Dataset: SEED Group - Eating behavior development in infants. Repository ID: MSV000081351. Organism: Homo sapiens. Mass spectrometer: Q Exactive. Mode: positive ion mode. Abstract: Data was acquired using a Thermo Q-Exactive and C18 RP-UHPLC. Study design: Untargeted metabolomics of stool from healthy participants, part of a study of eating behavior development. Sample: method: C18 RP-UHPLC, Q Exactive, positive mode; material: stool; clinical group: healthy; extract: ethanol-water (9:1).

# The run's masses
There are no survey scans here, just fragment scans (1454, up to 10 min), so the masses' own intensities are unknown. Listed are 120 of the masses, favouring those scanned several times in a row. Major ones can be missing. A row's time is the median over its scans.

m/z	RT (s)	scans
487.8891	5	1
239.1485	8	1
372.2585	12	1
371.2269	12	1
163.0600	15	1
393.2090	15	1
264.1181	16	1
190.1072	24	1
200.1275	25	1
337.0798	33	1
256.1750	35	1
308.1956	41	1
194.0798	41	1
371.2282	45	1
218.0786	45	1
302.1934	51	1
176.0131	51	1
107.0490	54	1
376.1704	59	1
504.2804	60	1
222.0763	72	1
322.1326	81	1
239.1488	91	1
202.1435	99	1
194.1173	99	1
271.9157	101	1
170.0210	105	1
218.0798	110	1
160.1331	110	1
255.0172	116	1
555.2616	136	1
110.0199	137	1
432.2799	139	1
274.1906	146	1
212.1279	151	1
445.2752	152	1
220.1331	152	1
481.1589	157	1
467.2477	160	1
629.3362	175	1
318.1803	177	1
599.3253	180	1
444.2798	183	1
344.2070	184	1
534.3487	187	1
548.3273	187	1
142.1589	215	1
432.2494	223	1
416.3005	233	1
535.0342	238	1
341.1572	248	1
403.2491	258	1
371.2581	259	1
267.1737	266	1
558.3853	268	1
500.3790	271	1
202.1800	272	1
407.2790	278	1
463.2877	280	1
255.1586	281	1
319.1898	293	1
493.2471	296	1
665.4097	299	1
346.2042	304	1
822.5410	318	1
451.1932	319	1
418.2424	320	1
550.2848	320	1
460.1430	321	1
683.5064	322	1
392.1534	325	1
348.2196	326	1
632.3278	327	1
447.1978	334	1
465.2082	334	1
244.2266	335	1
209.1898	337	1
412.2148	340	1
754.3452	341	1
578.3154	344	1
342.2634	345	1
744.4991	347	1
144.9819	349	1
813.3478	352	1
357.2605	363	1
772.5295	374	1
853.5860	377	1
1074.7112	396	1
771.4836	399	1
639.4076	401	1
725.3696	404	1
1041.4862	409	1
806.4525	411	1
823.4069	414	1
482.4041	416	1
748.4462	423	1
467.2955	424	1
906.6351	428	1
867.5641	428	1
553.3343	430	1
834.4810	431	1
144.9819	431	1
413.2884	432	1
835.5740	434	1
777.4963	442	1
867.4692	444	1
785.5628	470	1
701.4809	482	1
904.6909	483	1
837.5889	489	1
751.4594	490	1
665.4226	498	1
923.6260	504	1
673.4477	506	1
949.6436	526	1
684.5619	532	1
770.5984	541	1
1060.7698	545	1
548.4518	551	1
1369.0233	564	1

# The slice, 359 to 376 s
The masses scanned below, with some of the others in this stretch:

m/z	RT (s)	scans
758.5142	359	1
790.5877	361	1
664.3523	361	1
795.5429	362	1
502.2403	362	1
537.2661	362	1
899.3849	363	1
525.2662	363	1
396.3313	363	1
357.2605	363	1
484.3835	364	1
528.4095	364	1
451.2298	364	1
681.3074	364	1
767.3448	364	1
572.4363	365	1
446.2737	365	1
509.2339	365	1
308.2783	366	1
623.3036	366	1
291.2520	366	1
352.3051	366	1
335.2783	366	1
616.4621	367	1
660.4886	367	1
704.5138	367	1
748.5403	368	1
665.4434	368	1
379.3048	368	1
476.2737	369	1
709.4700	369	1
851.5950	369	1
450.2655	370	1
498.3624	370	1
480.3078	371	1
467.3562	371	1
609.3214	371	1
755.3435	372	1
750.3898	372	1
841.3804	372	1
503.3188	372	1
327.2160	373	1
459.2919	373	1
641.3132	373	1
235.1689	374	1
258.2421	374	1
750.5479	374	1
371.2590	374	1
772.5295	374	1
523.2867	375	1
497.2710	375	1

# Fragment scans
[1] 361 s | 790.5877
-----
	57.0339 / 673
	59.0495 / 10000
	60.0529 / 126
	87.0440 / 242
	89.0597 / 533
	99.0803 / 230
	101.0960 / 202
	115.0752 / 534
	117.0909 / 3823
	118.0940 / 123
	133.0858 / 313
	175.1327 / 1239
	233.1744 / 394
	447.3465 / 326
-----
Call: Likely CC(O)COC(C)COC(C)COC(C)COC(C)COC(C)COC(C)COC(C)COC(C)COC(C)COC(C)COC(C)COC(C)CO (C39H80O14, [M+NH4]+). Confidence 0.77. Likely class: Organooxygen compounds.
Structure candidates for C39H80O14 [M+NH4]+, most likely first:
  CC(O)COC(C)COC(C)COC(C)COC(C)COC(C)COC(C)COC(C)COC(C)COC(C)COC(C)COC(C)COC(C)CO 0.77
  other 0.23
Peak formulas, by exact mass:
  175.1327 C9H19O3+
  117.0909 C6H13O2+
  115.0752 C6H11O2+
  89.0597 C4H9O2+
  59.0495 C3H7O+
  57.0339 C3H5O+

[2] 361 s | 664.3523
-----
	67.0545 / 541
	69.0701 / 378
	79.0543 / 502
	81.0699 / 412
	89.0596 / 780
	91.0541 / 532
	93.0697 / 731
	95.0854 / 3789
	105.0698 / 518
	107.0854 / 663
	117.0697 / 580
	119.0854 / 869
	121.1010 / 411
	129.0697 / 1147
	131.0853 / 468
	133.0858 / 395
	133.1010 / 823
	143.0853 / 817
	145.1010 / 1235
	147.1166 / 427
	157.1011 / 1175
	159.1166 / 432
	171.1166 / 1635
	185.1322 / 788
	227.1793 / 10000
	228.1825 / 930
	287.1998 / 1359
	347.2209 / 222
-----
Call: Candidate ion formulas, none certain: C31H54NO14+, score 0.66. The first would be C31H50O14 as [M+NH4]+. If C31H54NO14+: assigned ions: 287.1998 C19H27O2+, 227.1793 C17H23+, 185.1322 C14H17+, 171.1166 C13H15+, 159.1166 C12H15+, 157.1011 C12H13+, 147.1166 C11H15+, 145.1010 C11H13+, 143.0853 C11H11+, 131.0853 C10H11+, 129.0697 C10H9+, 121.1010 C9H13+, 119.0854 C9H11+, 117.0697 C9H9+, 107.0854 C8H11+, 105.0698 C8H9+, 95.0854 C7H11+, 93.0697 C7H9+, 91.0541 C7H7+, 89.0596 C4H9O2+, 81.0699 C6H9+, 79.0543 C6H7+, 67.0545 C5H7+.

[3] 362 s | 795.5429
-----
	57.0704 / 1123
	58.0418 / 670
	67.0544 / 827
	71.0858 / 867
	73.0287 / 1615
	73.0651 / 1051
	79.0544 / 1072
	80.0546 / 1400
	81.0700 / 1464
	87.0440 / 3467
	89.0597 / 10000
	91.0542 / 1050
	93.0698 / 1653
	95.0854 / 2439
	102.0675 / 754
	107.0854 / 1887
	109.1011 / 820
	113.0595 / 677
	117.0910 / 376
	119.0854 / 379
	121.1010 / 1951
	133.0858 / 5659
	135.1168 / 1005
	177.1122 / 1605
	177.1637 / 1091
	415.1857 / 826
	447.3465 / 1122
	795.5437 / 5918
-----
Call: Appears at about the same time as scan 1, and together they fit one molecule, C39H80O14, as [M+NH4]+ there and [M+Na]+ here. Likely CC(O)COC(C)COC(C)COC(C)COC(C)COC(C)COC(C)COC(C)COC(C)COC(C)COC(C)COC(C)COC(C)CO (C39H80O14, [M+Na]+). Confidence 0.72. Likely class: Organooxygen compounds. This ion alone may not settle the call.
Peak formulas, by exact mass:
  795.5437 precursor
  177.1637 C13H21+
  177.1122 C8H17O4+
  135.1168 C10H15+
  121.1010 C9H13+
  113.0595 C6H9O2+
  109.1011 C8H13+
  107.0854 C8H11+
  95.0854 C7H11+
  93.0698 C7H9+
  91.0542 C7H7+
  89.0597 C4H9O2+
  87.0440 C4H7O2+
  81.0700 C6H9+
  79.0544 C6H7+
  73.0651 C4H9O+
  73.0287 C3H5O2+
  71.0858 C5H11+
  67.0544 C5H7+
  57.0704 C4H9+

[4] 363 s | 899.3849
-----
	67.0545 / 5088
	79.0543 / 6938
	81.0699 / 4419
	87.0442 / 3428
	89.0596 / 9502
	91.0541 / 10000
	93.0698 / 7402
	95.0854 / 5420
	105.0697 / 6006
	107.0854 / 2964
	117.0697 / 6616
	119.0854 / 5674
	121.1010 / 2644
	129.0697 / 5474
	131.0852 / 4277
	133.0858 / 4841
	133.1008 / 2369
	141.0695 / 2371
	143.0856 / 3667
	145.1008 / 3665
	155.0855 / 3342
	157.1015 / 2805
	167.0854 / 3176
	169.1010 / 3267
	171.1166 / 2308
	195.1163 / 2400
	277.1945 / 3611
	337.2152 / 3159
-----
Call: By mass alone: 171.1166 C13H15+, 169.1010 C13H13+, 157.1015 C12H13+, 155.0855 C12H11+, 145.1008 C11H13+, 143.0856 C11H11+, 141.0695 C11H9+, 131.0852 C10H11+, 129.0697 C10H9+, 121.1010 C9H13+, 119.0854 C9H11+, 117.0697 C9H9+, 107.0854 C8H11+, 105.0697 C8H9+, 95.0854 C7H11+, 93.0698 C7H9+, 91.0541 C7H7+, 89.0596 C4H9O2+, 87.0442 C4H7O2+, 81.0699 C6H9+, 79.0543 C6H7+, 67.0545 C5H7+. Commonly read as 91.0541 (benzyl or tropylium), 89.0596 (polyethylene glycol unit), though other structures fit.

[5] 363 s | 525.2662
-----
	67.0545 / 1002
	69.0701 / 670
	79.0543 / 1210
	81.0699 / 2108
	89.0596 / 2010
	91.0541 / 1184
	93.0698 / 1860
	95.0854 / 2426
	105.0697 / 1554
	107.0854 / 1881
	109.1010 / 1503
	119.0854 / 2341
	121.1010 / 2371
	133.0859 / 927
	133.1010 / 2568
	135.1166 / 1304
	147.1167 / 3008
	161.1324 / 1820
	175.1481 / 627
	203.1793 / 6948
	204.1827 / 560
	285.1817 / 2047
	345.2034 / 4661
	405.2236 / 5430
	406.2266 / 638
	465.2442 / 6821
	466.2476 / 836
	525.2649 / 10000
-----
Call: Mass differences fit C2H4O2 to 465.2442, C6H12O6 to 345.2034. By mass alone: 161.1324 C12H17+, 147.1167 C11H15+, 135.1166 C10H15+, 121.1010 C9H13+, 119.0854 C9H11+, 109.1010 C8H13+, 107.0854 C8H11+, 105.0697 C8H9+, 95.0854 C7H11+, 93.0698 C7H9+, 91.0541 C7H7+, 89.0596 C4H9O2+, 81.0699 C6H9+, 79.0543 C6H7+, 69.0701 C5H9+, 67.0545 C5H7+. Commonly read as 91.0541 (benzyl or tropylium), 89.0596 (polyethylene glycol unit), though other structures fit.

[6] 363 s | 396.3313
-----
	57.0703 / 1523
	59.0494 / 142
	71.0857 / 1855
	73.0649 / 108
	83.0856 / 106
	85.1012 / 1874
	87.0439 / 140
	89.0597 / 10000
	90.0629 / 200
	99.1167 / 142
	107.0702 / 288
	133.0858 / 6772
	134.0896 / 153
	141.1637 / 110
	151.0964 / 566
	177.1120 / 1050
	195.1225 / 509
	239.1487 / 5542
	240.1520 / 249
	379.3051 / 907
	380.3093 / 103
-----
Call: Tentatively 2-[2-[2-[2-(2-decoxyethoxy)ethoxy]ethoxy]ethoxy]ethanol, CCCCCCCCCCOCCOCCOCCOCCOCCO or a related isomer (C20H42O6, [M+NH4]+). Confidence 0.52. Likely class: Organooxygen compounds.
Peak formulas, by exact mass:
  379.3051 C20H43O6+ loss of NH3
  239.1487 C10H23O6+ loss of C10H23N
  195.1225 C8H19O5+
  177.1120 C8H17O4+
  151.0964 C6H15O4+
  89.0597 C4H9O2+
  85.1012 C6H13+
  71.0857 C5H11+
  57.0703 C4H9+

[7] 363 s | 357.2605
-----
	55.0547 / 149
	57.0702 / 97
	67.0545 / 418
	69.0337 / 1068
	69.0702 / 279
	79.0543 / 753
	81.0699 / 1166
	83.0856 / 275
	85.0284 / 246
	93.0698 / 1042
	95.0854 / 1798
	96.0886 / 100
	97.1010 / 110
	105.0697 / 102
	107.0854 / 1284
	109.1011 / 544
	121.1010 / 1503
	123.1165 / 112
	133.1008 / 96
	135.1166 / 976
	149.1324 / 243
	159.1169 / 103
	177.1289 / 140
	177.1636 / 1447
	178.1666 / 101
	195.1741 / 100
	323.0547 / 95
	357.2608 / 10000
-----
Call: Tentatively 2-[2-[2-(2-decoxyethoxy)ethoxy]ethoxy]ethanol, CCCCCCCCCCOCCOCCOCCOCCO or a related isomer (C18H38O5, [M+Na]+). This ion alone may not settle the call. Confidence 0.64.
Peak formulas, by exact mass:
  357.2608 precursor
  195.1741 C13H23O+
  177.1636 C13H21+
  159.1169 C12H15+
  149.1324 C11H17+
  135.1166 C10H15+
  123.1165 C9H15+
  121.1010 C9H13+
  109.1011 C8H13+
  107.0854 C8H11+
  105.0697 C8H9+
  97.1010 C7H13+
  95.0854 C7H11+
  93.0698 C7H9+
  85.0284 C4H5O2+
  83.0856 C6H11+
  81.0699 C6H9+
  79.0543 C6H7+
  69.0702 C5H9+
  69.0337 C4H5O+
  67.0545 C5H7+
  57.0702 C4H9+
  55.0547 C4H7+

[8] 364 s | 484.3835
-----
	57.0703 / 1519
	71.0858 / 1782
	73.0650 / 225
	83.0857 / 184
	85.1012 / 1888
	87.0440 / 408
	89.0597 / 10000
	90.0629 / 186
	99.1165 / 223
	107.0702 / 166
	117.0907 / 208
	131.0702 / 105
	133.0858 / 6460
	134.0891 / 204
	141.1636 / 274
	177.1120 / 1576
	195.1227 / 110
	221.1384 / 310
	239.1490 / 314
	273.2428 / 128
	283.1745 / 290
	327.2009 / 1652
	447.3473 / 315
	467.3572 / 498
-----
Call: Tentatively CCCCCCCCCCOCCOCCOCCOCCOCCOCCOCCO or a related isomer (C24H50O8, [M+NH4]+). Confidence 0.68. Likely class: Organooxygen compounds.
Peak formulas, by exact mass:
  467.3572 C24H51O8+ loss of NH3
  327.2009 C14H31O8+ loss of C10H23N
  177.1120 C8H17O4+
  89.0597 C4H9O2+
  87.0440 C4H7O2+
  85.1012 C6H13+
  71.0858 C5H11+
  57.0703 C4H9+

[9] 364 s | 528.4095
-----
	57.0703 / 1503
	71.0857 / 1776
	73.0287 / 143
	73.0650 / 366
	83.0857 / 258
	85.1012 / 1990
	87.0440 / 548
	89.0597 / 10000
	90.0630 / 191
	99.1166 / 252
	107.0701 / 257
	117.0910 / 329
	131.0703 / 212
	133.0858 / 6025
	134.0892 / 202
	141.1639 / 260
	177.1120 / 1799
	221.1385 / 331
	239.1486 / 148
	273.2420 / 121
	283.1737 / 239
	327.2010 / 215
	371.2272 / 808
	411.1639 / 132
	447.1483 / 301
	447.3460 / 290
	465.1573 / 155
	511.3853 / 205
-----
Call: [M+NH4]+ of C26H54O9; probably CCCCCCCCCCOCCOCCOCCOCCOCCOCCOCCOCCO or a near isomer. Confidence 0.71. Likely class: Organooxygen compounds.
Peak formulas, by exact mass:
  371.2272 C16H35O9+ loss of C10H23N
  177.1120 C8H17O4+
  89.0597 C4H9O2+
  87.0440 C4H7O2+
  85.1012 C6H13+
  71.0857 C5H11+
  57.0703 C4H9+

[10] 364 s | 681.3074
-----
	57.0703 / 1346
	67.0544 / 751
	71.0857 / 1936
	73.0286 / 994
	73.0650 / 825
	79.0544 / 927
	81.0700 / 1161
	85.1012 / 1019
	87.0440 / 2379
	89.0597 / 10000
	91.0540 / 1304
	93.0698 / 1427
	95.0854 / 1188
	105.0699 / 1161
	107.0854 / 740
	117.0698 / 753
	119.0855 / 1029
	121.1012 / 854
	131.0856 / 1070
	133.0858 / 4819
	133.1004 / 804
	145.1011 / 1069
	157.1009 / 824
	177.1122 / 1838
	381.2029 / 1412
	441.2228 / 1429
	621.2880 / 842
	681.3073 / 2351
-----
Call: By mass alone: 157.1009 C12H13+, 145.1011 C11H13+, 131.0856 C10H11+, 121.1012 C9H13+, 119.0855 C9H11+, 117.0698 C9H9+, 107.0854 C8H11+, 105.0699 C8H9+, 95.0854 C7H11+, 93.0698 C7H9+, 91.0540 C7H7+, 89.0597 C4H9O2+, 87.0440 C4H7O2+, 85.1012 C6H13+, 81.0700 C6H9+, 79.0544 C6H7+, 73.0650 C4H9O+, 73.0286 C3H5O2+, 71.0857 C5H11+, 67.0544 C5H7+, 57.0703 C4H9+. Commonly read as 89.0597 (polyethylene glycol unit), though other structures fit. Candidate ion formulas, none certain: C32H50NaO14+, score 0.31.

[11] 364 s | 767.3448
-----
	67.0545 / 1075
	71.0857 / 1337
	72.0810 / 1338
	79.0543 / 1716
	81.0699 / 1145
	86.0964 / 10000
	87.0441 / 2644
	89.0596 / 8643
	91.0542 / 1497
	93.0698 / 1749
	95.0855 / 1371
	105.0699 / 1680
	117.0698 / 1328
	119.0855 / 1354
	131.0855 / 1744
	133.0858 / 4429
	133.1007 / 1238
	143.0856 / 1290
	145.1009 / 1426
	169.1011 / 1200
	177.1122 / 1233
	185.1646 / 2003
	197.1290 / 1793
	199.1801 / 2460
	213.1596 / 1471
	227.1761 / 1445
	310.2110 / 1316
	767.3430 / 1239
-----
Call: By mass alone: 169.1011 C13H13+, 145.1009 C11H13+, 143.0856 C11H11+, 131.0855 C10H11+, 119.0855 C9H11+, 117.0698 C9H9+, 105.0699 C8H9+, 95.0855 C7H11+, 93.0698 C7H9+, 91.0542 C7H7+, 89.0596 C4H9O2+, 87.0441 C4H7O2+, 86.0964 C5H12N+, 81.0699 C6H9+, 79.0543 C6H7+, 72.0810 C4H10N+, 71.0857 C5H11+, 67.0545 C5H7+. Commonly read as 89.0596 (polyethylene glycol unit), 86.0964 (leucine or isoleucine immonium), though other structures fit.

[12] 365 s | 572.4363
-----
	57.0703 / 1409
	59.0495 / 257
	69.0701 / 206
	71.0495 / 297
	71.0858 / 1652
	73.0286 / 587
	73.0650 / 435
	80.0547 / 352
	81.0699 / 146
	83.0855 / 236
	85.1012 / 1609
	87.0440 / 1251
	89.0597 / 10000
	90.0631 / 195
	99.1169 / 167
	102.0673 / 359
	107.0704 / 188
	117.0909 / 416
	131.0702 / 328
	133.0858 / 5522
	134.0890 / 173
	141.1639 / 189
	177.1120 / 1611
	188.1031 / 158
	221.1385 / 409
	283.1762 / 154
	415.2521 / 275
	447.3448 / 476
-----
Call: Tentatively CCCCCCCCCCOCCOCCOCCOCCOCCOCCOCCOCCOCCO or a related isomer (C28H58O10, [M+NH4]+). Confidence 0.53. Likely class: Organooxygen compounds.
Peak formulas, by exact mass:
  221.1385 C10H21O5+
  177.1120 C8H17O4+
  117.0909 C6H13O2+
  89.0597 C4H9O2+
  87.0440 C4H7O2+
  85.1012 C6H13+
  73.0650 C4H9O+
  73.0286 C3H5O2+
  71.0858 C5H11+
  57.0703 C4H9+

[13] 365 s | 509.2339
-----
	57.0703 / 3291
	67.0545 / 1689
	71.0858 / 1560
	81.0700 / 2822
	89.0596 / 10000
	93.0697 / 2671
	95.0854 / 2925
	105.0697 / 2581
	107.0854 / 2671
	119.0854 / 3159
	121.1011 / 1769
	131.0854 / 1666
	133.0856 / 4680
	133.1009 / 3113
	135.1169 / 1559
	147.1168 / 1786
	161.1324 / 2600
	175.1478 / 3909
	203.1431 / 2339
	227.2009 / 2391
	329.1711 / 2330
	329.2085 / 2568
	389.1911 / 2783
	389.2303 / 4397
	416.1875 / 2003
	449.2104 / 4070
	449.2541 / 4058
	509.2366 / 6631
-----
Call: C24H38NaO10+; most likely C24H38O10 as [M+Na]+. No structure assigned. A better scan would help confirm this. Confidence 0.85.
Peak formulas, by exact mass:
  509.2366 precursor
  329.2085 C19H30NaO3+ loss of C5H8O7
  329.1711 C18H26NaO4+ loss of C6H12O6
  227.2009 C14H27O2+
  203.1431 C14H19O+
  175.1478 C13H19+
  161.1324 C12H17+
  147.1168 C11H15+
  135.1169 C10H15+
  131.0854 C10H11+
  121.1011 C9H13+
  119.0854 C9H11+
  107.0854 C8H11+
  105.0697 C8H9+
  95.0854 C7H11+
  93.0697 C7H9+
  89.0596 C4H9O2+
  81.0700 C6H9+
  71.0858 C5H11+
  67.0545 C5H7+
  57.0703 C4H9+

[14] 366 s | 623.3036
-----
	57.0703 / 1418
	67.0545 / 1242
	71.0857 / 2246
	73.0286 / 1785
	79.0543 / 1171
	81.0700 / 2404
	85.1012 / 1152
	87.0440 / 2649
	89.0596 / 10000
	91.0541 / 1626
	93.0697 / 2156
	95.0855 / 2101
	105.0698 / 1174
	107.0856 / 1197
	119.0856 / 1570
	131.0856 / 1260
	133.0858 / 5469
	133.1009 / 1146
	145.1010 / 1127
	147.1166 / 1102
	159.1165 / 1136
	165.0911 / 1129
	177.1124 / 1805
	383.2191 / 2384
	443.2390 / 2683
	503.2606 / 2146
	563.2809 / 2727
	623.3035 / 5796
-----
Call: Ion formula probably C30H48NaO12+. This ion alone may not settle the call. Confidence 0.72.
Peak formulas, by exact mass:
  623.3035 precursor
  563.2809 C28H44NaO10+ loss of C2H4O2
  503.2606 C26H40NaO8+ loss of C4H8O4
  443.2390 C24H36NaO6+ loss of C6H12O6
  383.2191 C22H32NaO4+
  177.1124 C8H17O4+
  165.0911 C10H13O2+
  159.1165 C12H15+
  147.1166 C11H15+
  145.1010 C11H13+
  131.0856 C10H11+
  119.0856 C9H11+
  107.0856 C8H11+
  105.0698 C8H9+
  95.0855 C7H11+
  93.0697 C7H9+
  91.0541 C7H7+
  89.0596 C4H9O2+
  87.0440 C4H7O2+
  85.1012 C6H13+
  81.0700 C6H9+
  79.0543 C6H7+
  73.0286 C3H5O2+
  71.0857 C5H11+
  67.0545 C5H7+
  57.0703 C4H9+

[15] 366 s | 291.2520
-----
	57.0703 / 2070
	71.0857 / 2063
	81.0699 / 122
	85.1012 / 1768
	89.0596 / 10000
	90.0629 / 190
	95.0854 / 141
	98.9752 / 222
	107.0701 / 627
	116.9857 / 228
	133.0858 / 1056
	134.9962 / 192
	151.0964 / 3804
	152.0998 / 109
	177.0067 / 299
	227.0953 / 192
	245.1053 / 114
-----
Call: Tentatively 2-[2-(2-decoxyethoxy)ethoxy]ethanol, CCCCCCCCCCOCCOCCOCCO or a related isomer (C16H34O4, [M+H]+). Confidence 0.70. Likely class: Organooxygen compounds.
Peak formulas, by exact mass:
  151.0964 C6H15O4+ loss of C10H20
  107.0701 C4H11O3+ loss of C12H24O
  85.1012 C6H13+
  71.0857 C5H11+
  57.0703 C4H9+

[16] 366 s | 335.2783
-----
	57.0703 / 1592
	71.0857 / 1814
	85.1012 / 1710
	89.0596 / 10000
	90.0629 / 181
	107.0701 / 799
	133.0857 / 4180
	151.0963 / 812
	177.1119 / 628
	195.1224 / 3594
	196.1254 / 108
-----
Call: Appears at about the same time as scan 7, and together they fit one molecule, C18H38O5, as [M+Na]+ there and [M+H]+ here. Tentatively 2-[2-[2-(2-decoxyethoxy)ethoxy]ethoxy]ethanol, CCCCCCCCCCOCCOCCOCCOCCO or a related isomer (C18H38O5, [M+H]+). Confidence 0.70.
Peak formulas, by exact mass:
  195.1224 C8H19O5+ loss of C10H20
  151.0963 C6H15O4+ loss of C12H24O
  107.0701 C4H11O3+
  85.1012 C6H13+
  71.0857 C5H11+
  57.0703 C4H9+

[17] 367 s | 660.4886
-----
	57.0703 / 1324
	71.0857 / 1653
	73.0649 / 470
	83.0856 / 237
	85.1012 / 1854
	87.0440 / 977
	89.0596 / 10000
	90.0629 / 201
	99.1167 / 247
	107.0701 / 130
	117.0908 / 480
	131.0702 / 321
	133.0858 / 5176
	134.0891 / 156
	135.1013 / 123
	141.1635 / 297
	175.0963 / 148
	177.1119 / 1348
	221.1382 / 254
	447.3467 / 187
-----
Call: Tentatively CCCCCCCCCCOCCOCCOCCOCCOCCOCCOCCOCCOCCOCCOCCO or a related isomer (C32H66O12, [M+NH4]+). Confidence 0.61. Likely class: Organooxygen compounds.
Peak formulas, by exact mass:
  177.1119 C8H17O4+
  117.0908 C6H13O2+
  89.0596 C4H9O2+
  87.0440 C4H7O2+
  85.1012 C6H13+
  73.0649 C4H9O+
  71.0857 C5H11+
  57.0703 C4H9+

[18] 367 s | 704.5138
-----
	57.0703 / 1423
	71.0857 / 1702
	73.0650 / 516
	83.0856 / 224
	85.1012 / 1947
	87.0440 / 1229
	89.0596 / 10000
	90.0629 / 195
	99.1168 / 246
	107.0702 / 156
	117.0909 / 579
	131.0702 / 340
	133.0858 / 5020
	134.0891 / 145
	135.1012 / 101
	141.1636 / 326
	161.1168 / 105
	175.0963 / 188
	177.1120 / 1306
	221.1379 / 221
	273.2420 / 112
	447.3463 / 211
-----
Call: Tentatively CCCCCCCCCCOCCOCCOCCOCCOCCOCCOCCOCCOCCOCCOCCOCCO or a related isomer (C34H70O13, [M+NH4]+). Confidence 0.58. Likely class: Organooxygen compounds.
Peak formulas, by exact mass:
  177.1120 C8H17O4+
  117.0909 C6H13O2+
  89.0596 C4H9O2+
  87.0440 C4H7O2+
  85.1012 C6H13+
  73.0650 C4H9O+
  71.0857 C5H11+
  57.0703 C4H9+

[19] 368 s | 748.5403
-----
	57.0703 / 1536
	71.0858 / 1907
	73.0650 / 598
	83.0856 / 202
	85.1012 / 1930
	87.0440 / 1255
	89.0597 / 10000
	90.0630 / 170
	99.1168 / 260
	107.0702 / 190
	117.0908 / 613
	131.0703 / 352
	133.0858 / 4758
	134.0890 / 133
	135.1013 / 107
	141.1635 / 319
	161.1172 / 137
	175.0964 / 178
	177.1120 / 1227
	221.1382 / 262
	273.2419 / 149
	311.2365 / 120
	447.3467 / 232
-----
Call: Tentatively CCCCCCCCCCOCCOCCOCCOCCOCCOCCOCCOCCOCCOCCOCCOCCOCCO or a related isomer (C36H74O14, [M+NH4]+). Confidence 0.61. Likely class: Organooxygen compounds.
Peak formulas, by exact mass:
  177.1120 C8H17O4+
  117.0908 C6H13O2+
  89.0597 C4H9O2+
  87.0440 C4H7O2+
  85.1012 C6H13+
  73.0650 C4H9O+
  71.0858 C5H11+
  57.0703 C4H9+

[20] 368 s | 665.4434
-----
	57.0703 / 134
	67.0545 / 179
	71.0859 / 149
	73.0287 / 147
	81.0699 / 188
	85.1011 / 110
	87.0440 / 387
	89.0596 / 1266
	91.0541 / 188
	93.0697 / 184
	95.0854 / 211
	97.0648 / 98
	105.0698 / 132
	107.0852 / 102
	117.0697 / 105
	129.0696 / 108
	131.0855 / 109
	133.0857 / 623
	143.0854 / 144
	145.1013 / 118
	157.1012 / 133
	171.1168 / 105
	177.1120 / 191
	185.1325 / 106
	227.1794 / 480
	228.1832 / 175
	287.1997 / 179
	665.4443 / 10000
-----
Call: Comes out with scan 17, and together they fit one molecule, C32H66O12, as [M+NH4]+ there and [M+Na]+ here. Tentatively CCCCCCCCCCOCCOCCOCCOCCOCCOCCOCCOCCOCCOCCOCCO or a related isomer (C32H66O12, [M+Na]+). Confidence 0.56. Likely class: Organooxygen compounds. This ion alone may not settle the call.
Peak formulas, by exact mass:
  665.4443 precursor
  287.1997 C19H27O2+
  227.1794 C17H23+
  185.1325 C14H17+
  177.1120 C8H17O4+
  171.1168 C13H15+
  157.1012 C12H13+
  145.1013 C11H13+
  143.0854 C11H11+
  131.0855 C10H11+
  129.0696 C10H9+
  117.0697 C9H9+
  107.0852 C8H11+
  105.0698 C8H9+
  97.0648 C6H9O+
  95.0854 C7H11+
  93.0697 C7H9+
  91.0541 C7H7+
  89.0596 C4H9O2+
  87.0440 C4H7O2+
  85.1011 C6H13+
  81.0699 C6H9+
  73.0287 C3H5O2+
  71.0859 C5H11+
  67.0545 C5H7+
  57.0703 C4H9+

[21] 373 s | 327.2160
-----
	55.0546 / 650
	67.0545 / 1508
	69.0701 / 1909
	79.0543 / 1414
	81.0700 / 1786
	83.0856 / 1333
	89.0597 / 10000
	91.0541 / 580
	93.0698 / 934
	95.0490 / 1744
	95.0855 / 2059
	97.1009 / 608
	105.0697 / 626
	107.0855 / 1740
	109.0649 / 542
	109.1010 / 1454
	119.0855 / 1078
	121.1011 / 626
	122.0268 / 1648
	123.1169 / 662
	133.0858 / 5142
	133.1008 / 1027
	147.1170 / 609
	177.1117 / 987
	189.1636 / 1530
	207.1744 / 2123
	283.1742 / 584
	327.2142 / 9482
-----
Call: Candidate ion formulas, none certain: C18H31O5+, score 0.86. If C18H31O5+: assigned product ions: 207.1744 C14H23O+, 189.1636 C14H21+, 147.1170 C11H15+, 123.1169 C9H15+, 121.1011 C9H13+, 119.0855 C9H11+, 109.1010 C8H13+, 109.0649 C7H9O+, 107.0855 C8H11+, 105.0697 C8H9+, 97.1009 C7H13+, 95.0855 C7H11+, 95.0490 C6H7O+, 93.0698 C7H9+, 91.0541 C7H7+, 83.0856 C6H11+, 81.0700 C6H9+, 79.0543 C6H7+, 69.0701 C5H9+, 67.0545 C5H7+, 55.0546 C4H7+.

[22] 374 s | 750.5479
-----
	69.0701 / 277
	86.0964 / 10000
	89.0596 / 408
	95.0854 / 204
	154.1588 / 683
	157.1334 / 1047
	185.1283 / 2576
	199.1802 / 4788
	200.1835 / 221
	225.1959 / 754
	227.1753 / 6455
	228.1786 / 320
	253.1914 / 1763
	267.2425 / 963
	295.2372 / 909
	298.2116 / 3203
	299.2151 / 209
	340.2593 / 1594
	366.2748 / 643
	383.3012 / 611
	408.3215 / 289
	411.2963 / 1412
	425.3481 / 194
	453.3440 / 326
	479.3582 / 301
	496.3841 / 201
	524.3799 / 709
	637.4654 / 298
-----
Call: C39H72N7O7+; most likely C39H71N7O7 as [M+H]+. No structure assigned. Confidence 0.96. Likely class: Carboxylic acids and derivatives.
Structure candidates for C39H71N7O7 [M+H]+, most likely first:
  CC(C)CC1NC(=O)C(C)NC(=O)C(CC(C)C)NC(=O)C(CC(C)C)NC(=O)C(CC(C)C)NC(=O)C(CC(C)C)NC(=O)C(CC(C)C)NC1=O (in silico) 0.13
  other 0.87
Peak formulas, by exact mass:
  524.3799 C27H50N5O5+
  411.2963 C21H39N4O4+
  383.3012 C20H39N4O3+
  366.2748 C20H36N3O3+
  340.2593 C18H34N3O3+
  298.2116 C15H28N3O3+
  295.2372 C17H31N2O2+
  267.2425 C16H31N2O+
  253.1914 C14H25N2O2+
  227.1753 C12H23N2O2+
  225.1959 C13H25N2O+
  199.1802 C11H23N2O+
  185.1283 C9H17N2O2+
  157.1334 C8H17N2O+
  154.1588 C10H20N+
  86.0964 C5H12N+

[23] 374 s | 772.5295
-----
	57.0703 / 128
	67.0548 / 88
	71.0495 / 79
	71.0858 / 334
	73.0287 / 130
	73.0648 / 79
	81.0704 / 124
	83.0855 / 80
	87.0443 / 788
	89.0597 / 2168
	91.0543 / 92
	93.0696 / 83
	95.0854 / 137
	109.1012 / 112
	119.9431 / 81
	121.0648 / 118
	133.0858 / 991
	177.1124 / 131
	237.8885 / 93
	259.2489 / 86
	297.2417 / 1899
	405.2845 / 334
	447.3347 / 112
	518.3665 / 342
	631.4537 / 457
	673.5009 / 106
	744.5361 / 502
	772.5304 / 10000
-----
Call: Elutes with scan 22, and together they fit one molecule, C39H71N7O7, as [M+H]+ there and [M+Na]+ here. So this ion is probably C39H71N7NaO7+.
Peak formulas, by exact mass:
  772.5304 precursor
  744.5361 C38H71N7NaO6+ loss of CO
  447.3347 C28H44N2NaO+
  297.2417 C18H33O3+
  121.0648 C8H9O+
  109.1012 C8H13+
  95.0854 C7H11+
  91.0543 C7H7+
  87.0443 C4H7O2+
  81.0704 C6H9+
  73.0287 C3H5O2+
  71.0858 C5H11+
  67.0548 C5H7+
  57.0703 C4H9+

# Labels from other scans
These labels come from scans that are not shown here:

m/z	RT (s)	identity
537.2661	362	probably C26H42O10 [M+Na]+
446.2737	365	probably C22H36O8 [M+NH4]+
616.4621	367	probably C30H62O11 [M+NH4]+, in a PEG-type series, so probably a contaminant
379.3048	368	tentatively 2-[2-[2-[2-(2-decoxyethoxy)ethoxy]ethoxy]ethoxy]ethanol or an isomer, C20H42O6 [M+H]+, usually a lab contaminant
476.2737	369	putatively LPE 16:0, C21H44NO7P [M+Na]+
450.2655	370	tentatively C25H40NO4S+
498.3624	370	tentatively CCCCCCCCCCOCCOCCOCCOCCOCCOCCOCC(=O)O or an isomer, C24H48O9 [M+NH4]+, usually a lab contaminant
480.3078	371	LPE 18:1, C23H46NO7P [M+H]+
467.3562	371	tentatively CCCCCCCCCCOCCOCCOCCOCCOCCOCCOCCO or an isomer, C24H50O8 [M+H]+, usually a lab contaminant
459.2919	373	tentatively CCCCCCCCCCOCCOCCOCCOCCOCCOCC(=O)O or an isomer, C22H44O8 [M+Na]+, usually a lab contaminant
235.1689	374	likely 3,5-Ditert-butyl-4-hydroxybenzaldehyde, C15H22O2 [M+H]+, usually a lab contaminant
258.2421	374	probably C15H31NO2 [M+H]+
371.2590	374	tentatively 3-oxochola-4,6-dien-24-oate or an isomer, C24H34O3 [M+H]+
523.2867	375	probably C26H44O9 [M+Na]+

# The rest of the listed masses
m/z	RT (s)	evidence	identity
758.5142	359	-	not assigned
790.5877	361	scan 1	likely CC(O)COC(C)COC(C)COC(C)COC(C)COC(C)COC(C)COC(C)COC(C)COC(C)COC(C)COC(C)COC(C)CO, C39H80O14 [M+NH4]+, usually a lab contaminant
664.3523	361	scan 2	not assigned
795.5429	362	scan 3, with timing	probably [M+Na]+ of the molecule that gives 790.5877 (C39H80O14), usually a lab contaminant
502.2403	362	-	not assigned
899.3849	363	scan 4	not assigned
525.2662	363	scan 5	not assigned
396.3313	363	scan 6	tentatively 2-[2-[2-[2-(2-decoxyethoxy)ethoxy]ethoxy]ethoxy]ethanol or an isomer, C20H42O6 [M+NH4]+, usually a lab contaminant
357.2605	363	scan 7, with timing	probably [M+Na]+ of the molecule that gives 335.2783 (C18H38O5), usually a lab contaminant
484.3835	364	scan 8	tentatively CCCCCCCCCCOCCOCCOCCOCCOCCOCCOCCO or an isomer, C24H50O8 [M+NH4]+, usually a lab contaminant
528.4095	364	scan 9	likely CCCCCCCCCCOCCOCCOCCOCCOCCOCCOCCOCCO or an isomer, C26H54O9 [M+NH4]+, usually a lab contaminant
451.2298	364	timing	probably [M+Na]+ of the molecule that gives 446.2737 (C22H36O8)
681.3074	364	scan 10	not assigned
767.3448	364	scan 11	not assigned
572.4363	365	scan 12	tentatively CCCCCCCCCCOCCOCCOCCOCCOCCOCCOCCOCCOCCO or an isomer, C28H58O10 [M+NH4]+, usually a lab contaminant
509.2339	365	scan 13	probably C24H38O10 [M+Na]+
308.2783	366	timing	probably [M+NH4]+ of the molecule that gives 291.2520 (tentatively 2-[2-(2-decoxyethoxy)ethoxy]ethanol or an isomer), usually a lab contaminant
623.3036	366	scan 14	tentatively C30H48NaO12+
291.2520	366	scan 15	tentatively 2-[2-(2-decoxyethoxy)ethoxy]ethanol or an isomer, C16H34O4 [M+H]+, usually a lab contaminant
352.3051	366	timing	probably [M+NH4]+ of the molecule that gives 335.2783 (C18H38O5), usually a lab contaminant
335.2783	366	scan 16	tentatively 2-[2-[2-(2-decoxyethoxy)ethoxy]ethoxy]ethanol or an isomer, C18H38O5 [M+H]+, usually a lab contaminant
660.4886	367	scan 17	tentatively CCCCCCCCCCOCCOCCOCCOCCOCCOCCOCCOCCOCCOCCOCCO or an isomer, C32H66O12 [M+NH4]+, usually a lab contaminant
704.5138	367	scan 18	tentatively CCCCCCCCCCOCCOCCOCCOCCOCCOCCOCCOCCOCCOCCOCCOCCO or an isomer, C34H70O13 [M+NH4]+, usually a lab contaminant
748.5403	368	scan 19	tentatively CCCCCCCCCCOCCOCCOCCOCCOCCOCCOCCOCCOCCOCCOCCOCCOCCO or an isomer, C36H74O14 [M+NH4]+, usually a lab contaminant
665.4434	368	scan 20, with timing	probably [M+Na]+ of the molecule that gives 660.4886 (tentatively CCCCCCCCCCOCCOCCOCCOCCOCCOCCOCCOCCOCCOCCOCCO or an isomer), usually a lab contaminant
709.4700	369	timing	probably [M+Na]+ of the molecule that gives 704.5138 (C34H70O13), usually a lab contaminant
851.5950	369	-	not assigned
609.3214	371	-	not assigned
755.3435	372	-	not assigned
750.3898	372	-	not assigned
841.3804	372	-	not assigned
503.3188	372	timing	probably [M+Na]+ of the molecule that gives 498.3624 (tentatively CCCCCCCCCCOCCOCCOCCOCCOCCOCCOCC(=O)O or an isomer), usually a lab contaminant
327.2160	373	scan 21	not assigned
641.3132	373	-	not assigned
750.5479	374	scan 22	probably C39H71N7O7 [M+H]+
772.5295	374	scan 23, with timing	probably [M+Na]+ of the molecule that gives 750.5479 (C39H71N7O7)
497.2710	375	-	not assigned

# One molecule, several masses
- At 361 s, 2 masses probably come from one molecule, likely CC(O)COC(C)COC(C)COC(C)COC(C)COC(C)COC(C)COC(C)COC(C)COC(C)COC(C)COC(C)COC(C)CO (C39H80O14), usually a lab contaminant: 790.5877 [M+NH4]+ and 795.5429 [M+Na]+.
- At 365 s, 2 masses probably come from one molecule, C22H36O8: 446.2737 [M+NH4]+ and 451.2298 [M+Na]+.
- At 366 s, 2 masses probably come from one molecule, tentatively 2-[2-(2-decoxyethoxy)ethoxy]ethanol or an isomer (C16H34O4), usually a lab contaminant: 291.2520 [M+H]+ and 308.2783 [M+NH4]+.
- At 366 s, 3 masses probably come from one molecule, tentatively 2-[2-[2-(2-decoxyethoxy)ethoxy]ethoxy]ethanol or an isomer (C18H38O5), usually a lab contaminant: 335.2783 [M+H]+, 357.2605 [M+Na]+ and 352.3051 [M+NH4]+.
- At 367 s, 2 masses probably come from one molecule, tentatively CCCCCCCCCCOCCOCCOCCOCCOCCOCCOCCOCCOCCOCCOCCO or an isomer (C32H66O12), usually a lab contaminant: 660.4886 [M+NH4]+ and 665.4434 [M+Na]+.
- At 367 s, 2 masses probably come from one molecule, tentatively CCCCCCCCCCOCCOCCOCCOCCOCCOCCOCCOCCOCCOCCOCCOCCO or an isomer (C34H70O13), usually a lab contaminant: 704.5138 [M+NH4]+ and 709.4700 [M+Na]+.
- At 370 s, 2 masses probably come from one molecule, tentatively CCCCCCCCCCOCCOCCOCCOCCOCCOCCOCC(=O)O or an isomer (C24H48O9), usually a lab contaminant: 498.3624 [M+NH4]+ and 503.3188 [M+Na]+.
- At 374 s, 2 masses probably come from one molecule, C39H71N7O7: 750.5479 [M+H]+ and 772.5295 [M+Na]+.